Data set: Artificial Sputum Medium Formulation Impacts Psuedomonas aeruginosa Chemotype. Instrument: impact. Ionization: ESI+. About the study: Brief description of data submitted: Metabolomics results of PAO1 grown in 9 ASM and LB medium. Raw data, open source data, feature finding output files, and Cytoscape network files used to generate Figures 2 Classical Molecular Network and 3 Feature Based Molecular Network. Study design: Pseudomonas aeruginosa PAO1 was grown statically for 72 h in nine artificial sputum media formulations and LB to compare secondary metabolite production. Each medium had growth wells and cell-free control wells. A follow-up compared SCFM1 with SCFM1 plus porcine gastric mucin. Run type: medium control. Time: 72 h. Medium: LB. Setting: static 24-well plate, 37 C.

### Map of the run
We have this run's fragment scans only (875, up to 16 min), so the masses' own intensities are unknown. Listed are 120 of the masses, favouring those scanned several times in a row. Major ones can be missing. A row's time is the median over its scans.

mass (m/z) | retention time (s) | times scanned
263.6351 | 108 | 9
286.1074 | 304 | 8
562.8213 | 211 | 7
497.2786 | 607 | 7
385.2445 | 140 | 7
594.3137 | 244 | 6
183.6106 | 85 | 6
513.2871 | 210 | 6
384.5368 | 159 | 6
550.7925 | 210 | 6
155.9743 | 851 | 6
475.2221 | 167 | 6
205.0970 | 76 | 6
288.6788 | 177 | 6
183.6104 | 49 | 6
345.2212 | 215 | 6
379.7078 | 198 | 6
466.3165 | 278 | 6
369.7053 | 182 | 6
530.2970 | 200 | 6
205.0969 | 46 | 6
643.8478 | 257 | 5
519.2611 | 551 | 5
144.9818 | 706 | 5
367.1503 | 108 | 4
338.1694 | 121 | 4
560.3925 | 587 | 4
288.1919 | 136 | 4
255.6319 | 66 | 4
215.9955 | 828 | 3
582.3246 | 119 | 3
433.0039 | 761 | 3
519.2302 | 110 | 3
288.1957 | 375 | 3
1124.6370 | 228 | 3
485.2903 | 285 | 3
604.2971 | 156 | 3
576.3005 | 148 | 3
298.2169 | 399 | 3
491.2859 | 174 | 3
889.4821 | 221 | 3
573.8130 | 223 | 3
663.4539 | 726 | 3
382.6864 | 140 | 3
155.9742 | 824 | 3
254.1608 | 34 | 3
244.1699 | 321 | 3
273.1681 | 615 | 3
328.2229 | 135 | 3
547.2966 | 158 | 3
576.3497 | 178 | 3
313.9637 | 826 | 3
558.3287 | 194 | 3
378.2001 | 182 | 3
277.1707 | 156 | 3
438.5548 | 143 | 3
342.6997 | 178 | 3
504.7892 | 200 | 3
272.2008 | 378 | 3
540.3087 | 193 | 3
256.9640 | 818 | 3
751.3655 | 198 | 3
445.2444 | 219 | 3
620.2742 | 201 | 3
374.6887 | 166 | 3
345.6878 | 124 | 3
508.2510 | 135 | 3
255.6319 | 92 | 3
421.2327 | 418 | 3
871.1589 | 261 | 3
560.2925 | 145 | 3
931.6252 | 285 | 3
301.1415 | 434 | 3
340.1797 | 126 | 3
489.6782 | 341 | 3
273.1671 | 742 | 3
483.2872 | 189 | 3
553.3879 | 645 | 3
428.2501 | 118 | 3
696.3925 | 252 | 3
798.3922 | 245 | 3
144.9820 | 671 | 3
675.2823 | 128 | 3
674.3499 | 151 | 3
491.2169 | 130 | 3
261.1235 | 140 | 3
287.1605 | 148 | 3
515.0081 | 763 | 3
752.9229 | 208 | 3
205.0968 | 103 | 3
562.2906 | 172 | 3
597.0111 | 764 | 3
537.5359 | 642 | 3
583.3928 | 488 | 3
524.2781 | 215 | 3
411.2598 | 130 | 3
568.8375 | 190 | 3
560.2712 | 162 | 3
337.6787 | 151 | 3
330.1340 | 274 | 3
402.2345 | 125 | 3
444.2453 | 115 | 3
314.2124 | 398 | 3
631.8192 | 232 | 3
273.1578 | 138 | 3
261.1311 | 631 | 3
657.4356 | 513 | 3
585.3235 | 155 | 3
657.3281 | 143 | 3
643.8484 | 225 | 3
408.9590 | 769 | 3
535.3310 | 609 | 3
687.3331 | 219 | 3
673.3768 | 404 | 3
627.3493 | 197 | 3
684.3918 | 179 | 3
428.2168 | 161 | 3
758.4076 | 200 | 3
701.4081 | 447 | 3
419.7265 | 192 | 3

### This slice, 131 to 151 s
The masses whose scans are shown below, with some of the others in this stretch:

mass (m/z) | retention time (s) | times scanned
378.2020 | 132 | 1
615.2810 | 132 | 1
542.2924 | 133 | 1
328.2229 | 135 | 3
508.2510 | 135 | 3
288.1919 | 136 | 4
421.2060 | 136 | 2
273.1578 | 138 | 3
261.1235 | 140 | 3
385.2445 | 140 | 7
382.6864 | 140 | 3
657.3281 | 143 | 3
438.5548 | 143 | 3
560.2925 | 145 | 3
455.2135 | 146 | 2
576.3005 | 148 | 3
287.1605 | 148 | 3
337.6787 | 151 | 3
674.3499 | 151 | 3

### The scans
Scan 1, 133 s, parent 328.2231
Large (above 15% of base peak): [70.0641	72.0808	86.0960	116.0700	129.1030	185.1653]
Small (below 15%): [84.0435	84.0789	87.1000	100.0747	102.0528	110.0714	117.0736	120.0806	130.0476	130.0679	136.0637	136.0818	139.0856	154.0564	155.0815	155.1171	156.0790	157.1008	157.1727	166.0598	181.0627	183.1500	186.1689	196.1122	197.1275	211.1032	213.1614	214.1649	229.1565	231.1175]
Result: Ion C16H30N3O4+, likely [M+H]+ of C16H29N3O4; structure open. Confidence 0.95. Likely class: Carboxylic acids and derivatives.
Ranked candidates for C16H29N3O4 [M+H]+:
  Ile-Val-Pro, CCC(C)C(N)C(=O)NC(C(=O)N1CCCC1C(=O)O)C(C)C: 0.10
  Val-Ile-Pro, CCC(C)C(NC(=O)C(N)C(C)C)C(=O)N1CCCC1C(=O)O: 0.08
  Leu-Val-Pro, CC(C)CC(N)C(=O)NC(C(=O)N1CCCC1C(=O)O)C(C)C: 0.06
  Val-Leu-Pro, CC(C)CC(NC(=O)C(N)C(C)C)C(=O)N1CCCC1C(=O)O: 0.04
  none of these: 0.72
Peak formulas, by exact mass:
  197.1275 C10H17N2O2+
  185.1653 C10H21N2O+
  157.1008 C12H13+
  139.0856 C7H11N2O+
  129.1030 C6H13N2O+
  120.0806 C8H10N+
  116.0700 C5H10NO2+
  110.0714 C5H8N3+
  86.0960 C5H12N+
  84.0435 C4H6NO+
  72.0808 C4H10N+
  70.0641 C4H8N+

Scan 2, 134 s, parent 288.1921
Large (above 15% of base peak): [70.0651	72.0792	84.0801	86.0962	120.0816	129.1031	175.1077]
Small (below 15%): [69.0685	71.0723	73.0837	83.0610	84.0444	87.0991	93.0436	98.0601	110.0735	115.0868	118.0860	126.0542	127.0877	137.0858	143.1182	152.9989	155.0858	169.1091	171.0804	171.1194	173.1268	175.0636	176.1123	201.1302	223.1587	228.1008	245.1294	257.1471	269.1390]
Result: Ion C13H26N3O4+, likely [M+H]+ of C13H25N3O4; structure open. Confidence 0.92. Likely class: Polypeptides. This scan alone may not settle the call.
Ranked candidates for C13H25N3O4 [M+H]+:
  Leu-Gly-Val, CC(C)CC(N)C(=O)NCC(=O)NC(C(=O)O)C(C)C: 0.25
  Ile-Gly-Val, CCC(C)C(N)C(=O)NCC(=O)NC(C(=O)O)C(C)C: 0.15
  none of these: 0.60
Peak formulas, by exact mass:
  257.1471 C12H21N2O4+ (loss of CH5N)
  175.1077 C7H15N2O3+
  173.1268 C8H17N2O2+
  155.0858 C12H11+
  143.1182 C7H15N2O+
  129.1031 C6H13N2O+
  127.0877 C6H11N2O+
  126.0542 C6H8NO2+
  120.0816 C8H10N+
  118.0860 C5H12NO2+
  115.0868 C5H11N2O+
  86.0962 C5H12N+
  84.0801 C5H10N+
  84.0444 C4H6NO+
  83.0610 C4H7N2+
  70.0651 C4H8N+
  69.0685 C5H9+

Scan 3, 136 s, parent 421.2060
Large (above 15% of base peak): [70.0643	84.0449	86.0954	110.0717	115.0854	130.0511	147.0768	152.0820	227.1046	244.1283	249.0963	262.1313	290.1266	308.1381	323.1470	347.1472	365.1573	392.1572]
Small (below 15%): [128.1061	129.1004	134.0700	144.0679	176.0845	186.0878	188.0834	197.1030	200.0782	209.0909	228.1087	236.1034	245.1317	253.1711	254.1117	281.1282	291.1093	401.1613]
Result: Low-mass fragments fit 115.0854 C5H11N2O+, 86.0954 C5H12N+, 84.0449 C4H6NO+, 70.0643 C4H8N+. Often a marker: 86.0954 (leucine or isoleucine immonium), 84.0449 (glutamate or glutamine fragment), 70.0643 (proline immonium); isomers are possible.

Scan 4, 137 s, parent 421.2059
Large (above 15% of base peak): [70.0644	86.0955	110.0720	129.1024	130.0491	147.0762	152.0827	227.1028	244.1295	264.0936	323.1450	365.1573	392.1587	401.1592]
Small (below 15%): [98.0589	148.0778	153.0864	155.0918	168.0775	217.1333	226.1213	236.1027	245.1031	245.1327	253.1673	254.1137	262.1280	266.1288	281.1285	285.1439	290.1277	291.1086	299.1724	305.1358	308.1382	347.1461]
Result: Low-mass fragments fit 86.0955 C5H12N+, 70.0644 C4H8N+. Often a marker: 86.0955 (leucine or isoleucine immonium), 70.0644 (proline immonium); isomers are possible.

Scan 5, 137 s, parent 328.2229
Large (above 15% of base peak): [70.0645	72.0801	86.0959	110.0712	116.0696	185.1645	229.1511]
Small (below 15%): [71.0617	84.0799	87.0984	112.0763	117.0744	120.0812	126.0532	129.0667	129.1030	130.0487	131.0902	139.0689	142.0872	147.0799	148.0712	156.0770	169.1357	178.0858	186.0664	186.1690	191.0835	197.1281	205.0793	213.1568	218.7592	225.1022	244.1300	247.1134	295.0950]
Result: Ion C16H30N3O4+, likely [M+H]+ of C16H29N3O4; structure open. Confidence 0.94. Likely class: Carboxylic acids and derivatives.
Ranked candidates for C16H29N3O4 [M+H]+:
  Ile-Val-Pro, CCC(C)C(N)C(=O)NC(C(=O)N1CCCC1C(=O)O)C(C)C: 0.10
  Val-Ile-Pro, CCC(C)C(NC(=O)C(N)C(C)C)C(=O)N1CCCC1C(=O)O: 0.08
  Leu-Val-Pro, CC(C)CC(N)C(=O)NC(C(=O)N1CCCC1C(=O)O)C(C)C: 0.06
  Val-Leu-Pro, CC(C)CC(NC(=O)C(N)C(C)C)C(=O)N1CCCC1C(=O)O: 0.04
  none of these: 0.72
Peak formulas, by exact mass:
  244.1300 C10H18N3O4+ (loss of C6H12)
  197.1281 C10H17N2O2+
  185.1645 C10H21N2O+
  156.0770 C6H10N3O2+
  148.0712 C4H10N3O3+
  142.0872 C7H12NO2+
  130.0487 C5H8NO3+
  129.1030 C6H13N2O+
  129.0667 C5H9N2O2+
  120.0812 C8H10N+
  116.0696 C5H10NO2+
  110.0712 C5H8N3+
  86.0959 C5H12N+
  84.0799 C5H10N+
  72.0801 C4H10N+
  70.0645 C4H8N+

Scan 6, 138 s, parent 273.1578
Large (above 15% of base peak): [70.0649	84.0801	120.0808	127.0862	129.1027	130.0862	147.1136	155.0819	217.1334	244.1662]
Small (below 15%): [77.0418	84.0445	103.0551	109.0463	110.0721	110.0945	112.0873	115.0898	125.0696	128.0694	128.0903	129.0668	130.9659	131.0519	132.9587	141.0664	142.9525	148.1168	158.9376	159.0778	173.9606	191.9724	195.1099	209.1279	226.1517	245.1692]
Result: Low-mass fragments fit 129.1027 C6H13N2O+, 120.0808 C8H10N+, 84.0801 C5H10N+, 84.0445 C4H6NO+, 70.0649 C4H8N+. Often a marker: 120.0808 (phenylalanine immonium), 84.0801 (lysine or pipecolate immonium), 70.0649 (proline immonium); isomers are possible.

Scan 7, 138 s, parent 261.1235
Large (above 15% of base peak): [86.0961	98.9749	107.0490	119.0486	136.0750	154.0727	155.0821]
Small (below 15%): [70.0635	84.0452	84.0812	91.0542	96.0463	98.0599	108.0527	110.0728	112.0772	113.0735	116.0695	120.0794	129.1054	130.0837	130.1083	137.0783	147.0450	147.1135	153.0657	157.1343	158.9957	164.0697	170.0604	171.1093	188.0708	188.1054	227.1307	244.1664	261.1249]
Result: [M+H]+ of C14H16N2O3; probably cyclo(tyrosyl-prolyl), O=C1NC(Cc2ccc(O)cc2)C(=O)N2CCCC12 or a near isomer. Confidence 0.83. Likely class: Carboxylic acids and derivatives.
Peak formulas, by exact mass:
  261.1249 precursor
  188.0708 C11H10NO2+ (loss of C3H7NO)
  164.0697 C9H10NO2+ (loss of C5H7NO)
  155.0821 C7H11N2O2+
  147.0450 C9H7O2+
  136.0750 C8H10NO+
  120.0794 C8H10N+
  119.0486 C8H7O+
  116.0695 C5H10NO2+
  107.0490 C7H7O+
  98.0599 C5H8NO+
  91.0542 C7H7+
  86.0961 C5H12N+
  84.0812 C5H10N+
  84.0452 C4H6NO+

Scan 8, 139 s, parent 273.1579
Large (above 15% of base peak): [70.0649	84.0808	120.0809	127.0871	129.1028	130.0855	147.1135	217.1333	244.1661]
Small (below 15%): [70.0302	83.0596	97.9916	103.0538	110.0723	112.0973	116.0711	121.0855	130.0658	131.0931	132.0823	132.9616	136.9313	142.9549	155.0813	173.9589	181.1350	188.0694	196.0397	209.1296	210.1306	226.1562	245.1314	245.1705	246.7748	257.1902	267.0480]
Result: Low-mass fragments fit 129.1028 C6H13N2O+, 127.0871 C6H11N2O+, 120.0809 C8H10N+, 103.0538 C8H7+, 84.0808 C5H10N+, 70.0649 C4H8N+. Often a marker: 120.0809 (phenylalanine immonium), 84.0808 (lysine or pipecolate immonium), 70.0649 (proline immonium); isomers are possible. Tentative formulas, best first: C16H21N2O2+ 0.41.

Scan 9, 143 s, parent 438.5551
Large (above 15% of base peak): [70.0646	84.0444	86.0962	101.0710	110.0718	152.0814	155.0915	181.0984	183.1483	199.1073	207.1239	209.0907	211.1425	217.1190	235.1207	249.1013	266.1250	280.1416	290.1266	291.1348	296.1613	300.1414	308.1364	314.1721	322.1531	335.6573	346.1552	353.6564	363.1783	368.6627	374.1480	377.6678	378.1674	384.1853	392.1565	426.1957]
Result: Low-mass fragments fit 101.0710 C4H9N2O+, 86.0962 C5H12N+, 84.0444 C4H6NO+, 70.0646 C4H8N+. Often a marker: 86.0962 (leucine or isoleucine immonium), 84.0444 (glutamate or glutamine fragment), 70.0646 (proline immonium); isomers are possible.

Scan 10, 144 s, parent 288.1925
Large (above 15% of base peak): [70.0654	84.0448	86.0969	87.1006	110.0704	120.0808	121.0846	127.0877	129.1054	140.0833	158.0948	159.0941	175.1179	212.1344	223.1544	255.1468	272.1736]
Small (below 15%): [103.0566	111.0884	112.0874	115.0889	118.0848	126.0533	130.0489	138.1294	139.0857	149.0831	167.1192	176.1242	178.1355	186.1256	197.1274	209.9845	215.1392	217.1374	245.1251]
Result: Ion C13H26N3O4+, likely [M+H]+ of C13H25N3O4; structure open. This scan alone may not settle the call. Confidence 0.81.
Ranked candidates for C13H25N3O4 [M+H]+:
  Leu-Gly-Val, CC(C)CC(N)C(=O)NCC(=O)NC(C(=O)O)C(C)C: 0.22
  Ile-Gly-Val, CCC(C)C(N)C(=O)NCC(=O)NC(C(=O)O)C(C)C: 0.14
  none of these: 0.64
Peak formulas, by exact mass:
  215.1392 C10H19N2O3+ (loss of C3H7NO)
  197.1274 C10H17N2O2+ (loss of C3H9NO2)
  139.0857 C7H11N2O+
  130.0489 C5H8NO3+
  127.0877 C6H11N2O+
  120.0808 C8H10N+
  118.0848 C5H12NO2+
  112.0874 C5H10N3+
  110.0704 C5H8N3+
  86.0969 C5H12N+
  84.0448 C4H6NO+
  70.0654 C4H8N+

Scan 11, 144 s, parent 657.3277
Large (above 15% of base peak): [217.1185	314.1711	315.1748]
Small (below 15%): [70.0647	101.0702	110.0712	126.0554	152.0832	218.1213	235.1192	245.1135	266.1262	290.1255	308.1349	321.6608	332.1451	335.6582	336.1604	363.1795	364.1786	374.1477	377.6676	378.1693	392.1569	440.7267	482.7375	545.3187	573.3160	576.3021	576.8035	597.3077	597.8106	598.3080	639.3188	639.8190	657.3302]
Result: Losses from the precursor: C2H4O2 to 597.3077. Low-mass fragments fit 101.0702 C4H9N2O+, 70.0647 C4H8N+. Tentative formulas, best first: C40H46N2NaO5+ 0.46.

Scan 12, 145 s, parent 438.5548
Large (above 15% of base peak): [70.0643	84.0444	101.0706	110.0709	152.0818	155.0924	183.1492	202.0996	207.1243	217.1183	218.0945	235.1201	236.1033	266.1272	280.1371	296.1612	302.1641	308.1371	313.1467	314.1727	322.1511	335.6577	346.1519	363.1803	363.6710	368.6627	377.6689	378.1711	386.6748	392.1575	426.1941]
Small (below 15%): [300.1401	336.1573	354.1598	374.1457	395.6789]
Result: Low-mass fragments fit 101.0706 C4H9N2O+, 84.0444 C4H6NO+, 70.0643 C4H8N+. Often a marker: 84.0444 (glutamate or glutamine fragment), 70.0643 (proline immonium); isomers are possible.

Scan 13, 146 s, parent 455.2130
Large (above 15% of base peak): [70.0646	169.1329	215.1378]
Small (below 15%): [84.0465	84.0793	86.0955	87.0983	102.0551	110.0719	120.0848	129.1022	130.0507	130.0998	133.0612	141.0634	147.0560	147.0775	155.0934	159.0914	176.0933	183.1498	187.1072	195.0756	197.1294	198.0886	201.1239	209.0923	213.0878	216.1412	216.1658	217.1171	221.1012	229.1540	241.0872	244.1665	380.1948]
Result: Tentative composition C20H31N4O8+. Confidence 0.86.
Ranked candidates for C20H32N4O9 [M+H-H2O]+:
  CC(C)C(NC(=O)C1CCCN1C(=O)C(CCC(=O)O)NC(=O)C(N)CCC(=O)O)C(=O)O (in silico): 0.19
  none of these: 0.81
Peak formulas, by exact mass:
  241.0872 C15H13O3+
  229.1540 C11H21N2O3+
  217.1171 C9H17N2O4+
  215.1378 C10H19N2O3+
  213.0878 C9H13N2O4+
  209.0923 C10H13N2O3+
  201.1239 C9H17N2O3+
  197.1294 C10H17N2O2+
  195.0756 C9H11N2O3+
  187.1072 C8H15N2O3+
  183.1498 C10H19N2O+
  169.1329 C9H17N2O+
  159.0914 C10H11N2+
  155.0934 C6H11N4O+
  147.0775 C5H11N2O3+
  147.0560 C8H7N2O+
  133.0612 C4H9N2O3+
  130.0507 C5H8NO3+
  129.1022 C6H13N2O+
  110.0719 C5H8N3+
  102.0551 C4H8NO2+
  86.0955 C5H12N+
  70.0646 C4H8N+

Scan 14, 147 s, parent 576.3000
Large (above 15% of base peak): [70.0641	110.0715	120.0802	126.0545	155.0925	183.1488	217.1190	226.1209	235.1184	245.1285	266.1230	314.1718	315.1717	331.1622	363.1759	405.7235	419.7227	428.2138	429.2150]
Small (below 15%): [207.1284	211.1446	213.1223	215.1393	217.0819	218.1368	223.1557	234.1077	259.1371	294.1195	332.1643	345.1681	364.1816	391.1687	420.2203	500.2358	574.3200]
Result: Tentative composition C23H42N7O10+. This spectrum alone may not be enough to confirm it. Confidence 0.61.
Peak formulas, by exact mass:
  500.2358 C21H34N5O9+ (loss of C2H8N2O)
  428.2138 C18H30N5O7+
  391.1687 C16H27N2O9+
  363.1759 C15H27N2O8+
  331.1622 C13H23N4O6+
  245.1285 C14H17N2O2+
  223.1557 C11H19N4O+
  215.1393 C10H19N2O3+
  213.1223 C10H17N2O3+
  211.1446 C11H19N2O2+
  183.1488 C10H19N2O+
  155.0925 C6H11N4O+
  126.0545 C6H8NO2+
  120.0802 C8H10N+
  110.0715 C5H8N3+
  70.0641 C4H8N+

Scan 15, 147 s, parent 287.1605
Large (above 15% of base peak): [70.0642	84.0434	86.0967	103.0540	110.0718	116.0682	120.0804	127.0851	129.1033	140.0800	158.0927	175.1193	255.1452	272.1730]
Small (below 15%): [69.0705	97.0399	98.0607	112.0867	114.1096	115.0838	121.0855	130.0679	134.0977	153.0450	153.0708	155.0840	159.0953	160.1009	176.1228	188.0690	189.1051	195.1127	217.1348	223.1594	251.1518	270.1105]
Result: Low-mass fragments fit 129.1033 C6H13N2O+, 120.0804 C8H10N+, 103.0540 C8H7+, 98.0607 C5H8NO+, 97.0399 C4H5N2O+, 86.0967 C5H12N+, 70.0642 C4H8N+, 69.0705 C5H9+. Often a marker: 120.0804 (phenylalanine immonium), 86.0967 (leucine or isoleucine immonium), 70.0642 (proline immonium); isomers are possible. Tentative formulas, best first: C13H23N2O5+ 0.08.

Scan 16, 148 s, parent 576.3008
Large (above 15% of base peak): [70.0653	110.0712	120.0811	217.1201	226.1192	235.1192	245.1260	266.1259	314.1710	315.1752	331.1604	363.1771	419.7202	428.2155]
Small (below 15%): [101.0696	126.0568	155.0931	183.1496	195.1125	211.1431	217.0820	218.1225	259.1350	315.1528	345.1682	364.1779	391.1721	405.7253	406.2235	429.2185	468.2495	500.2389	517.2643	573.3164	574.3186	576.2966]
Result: Tentative composition C23H42N7O10+. This spectrum alone may not be enough to confirm it. Confidence 0.64.
Peak formulas, by exact mass:
  576.2966 precursor
  517.2643 C21H37N6O9+ (loss of C2H5NO)
  235.1192 C11H15N4O2+
  226.1192 C10H16N3O3+
  217.1201 C10H13N6+
  211.1431 C11H19N2O2+
  195.1125 C10H15N2O2+
  183.1496 C10H19N2O+
  155.0931 C6H11N4O+
  120.0811 C8H10N+
  110.0712 C5H8N3+
  70.0653 C4H8N+

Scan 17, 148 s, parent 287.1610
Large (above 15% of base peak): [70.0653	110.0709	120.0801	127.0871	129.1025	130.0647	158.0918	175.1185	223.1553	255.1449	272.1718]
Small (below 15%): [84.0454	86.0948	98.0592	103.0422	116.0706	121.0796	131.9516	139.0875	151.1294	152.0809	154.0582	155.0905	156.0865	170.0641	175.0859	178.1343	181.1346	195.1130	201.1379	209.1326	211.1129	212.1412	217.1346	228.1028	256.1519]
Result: Low-mass fragments fit 139.0875 C7H11N2O+, 127.0871 C6H11N2O+, 116.0706 C5H10NO2+, 84.0454 C4H6NO+, 70.0653 C4H8N+. Often a marker: 70.0653 (proline immonium); isomers are possible.

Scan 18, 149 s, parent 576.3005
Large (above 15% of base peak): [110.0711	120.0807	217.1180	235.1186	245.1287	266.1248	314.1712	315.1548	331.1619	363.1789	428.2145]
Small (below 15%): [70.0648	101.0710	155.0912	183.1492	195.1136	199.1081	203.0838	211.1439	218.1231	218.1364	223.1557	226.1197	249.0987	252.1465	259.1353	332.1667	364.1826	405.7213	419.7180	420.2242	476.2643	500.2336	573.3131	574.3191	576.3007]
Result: Tentative composition C23H42N7O10+. This spectrum alone may not be enough to confirm it. Confidence 0.64.
Peak formulas, by exact mass:
  576.3007 precursor
  500.2336 C21H34N5O9+ (loss of C2H8N2O)
  428.2145 C18H30N5O7+
  249.0987 C11H13N4O3+
  245.1287 C14H17N2O2+
  223.1557 C11H19N4O+
  211.1439 C11H19N2O2+
  203.0838 C16H11+
  199.1081 C9H15N2O3+
  195.1136 C10H15N2O2+
  183.1492 C10H19N2O+
  120.0807 C8H10N+
  110.0711 C5H8N3+
  101.0710 C4H9N2O+
  70.0648 C4H8N+

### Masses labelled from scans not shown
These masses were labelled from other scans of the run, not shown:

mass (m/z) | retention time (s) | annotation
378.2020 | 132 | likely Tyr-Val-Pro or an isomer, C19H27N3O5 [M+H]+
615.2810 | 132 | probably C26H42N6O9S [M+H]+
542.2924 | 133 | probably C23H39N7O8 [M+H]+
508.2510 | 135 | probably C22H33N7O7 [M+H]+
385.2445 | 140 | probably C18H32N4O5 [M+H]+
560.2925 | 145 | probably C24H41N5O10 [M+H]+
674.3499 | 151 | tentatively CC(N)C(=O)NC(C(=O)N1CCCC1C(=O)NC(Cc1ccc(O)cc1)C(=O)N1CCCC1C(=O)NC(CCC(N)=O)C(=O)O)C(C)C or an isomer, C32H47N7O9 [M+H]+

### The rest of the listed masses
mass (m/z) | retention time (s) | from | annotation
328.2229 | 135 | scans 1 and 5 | probably C16H29N3O4 [M+H]+
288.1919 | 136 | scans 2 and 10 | probably C13H25N3O4 [M+H]+
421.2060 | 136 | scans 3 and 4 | unknown
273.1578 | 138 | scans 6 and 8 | unknown
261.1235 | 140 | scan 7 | likely cyclo(tyrosyl-prolyl) or an isomer, C14H16N2O3 [M+H]+
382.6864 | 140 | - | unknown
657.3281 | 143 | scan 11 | unknown
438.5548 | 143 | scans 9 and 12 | unknown
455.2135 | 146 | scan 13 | tentatively C20H31N4O8+
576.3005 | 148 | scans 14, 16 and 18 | tentatively C23H42N7O10+
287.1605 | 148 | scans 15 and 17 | unknown
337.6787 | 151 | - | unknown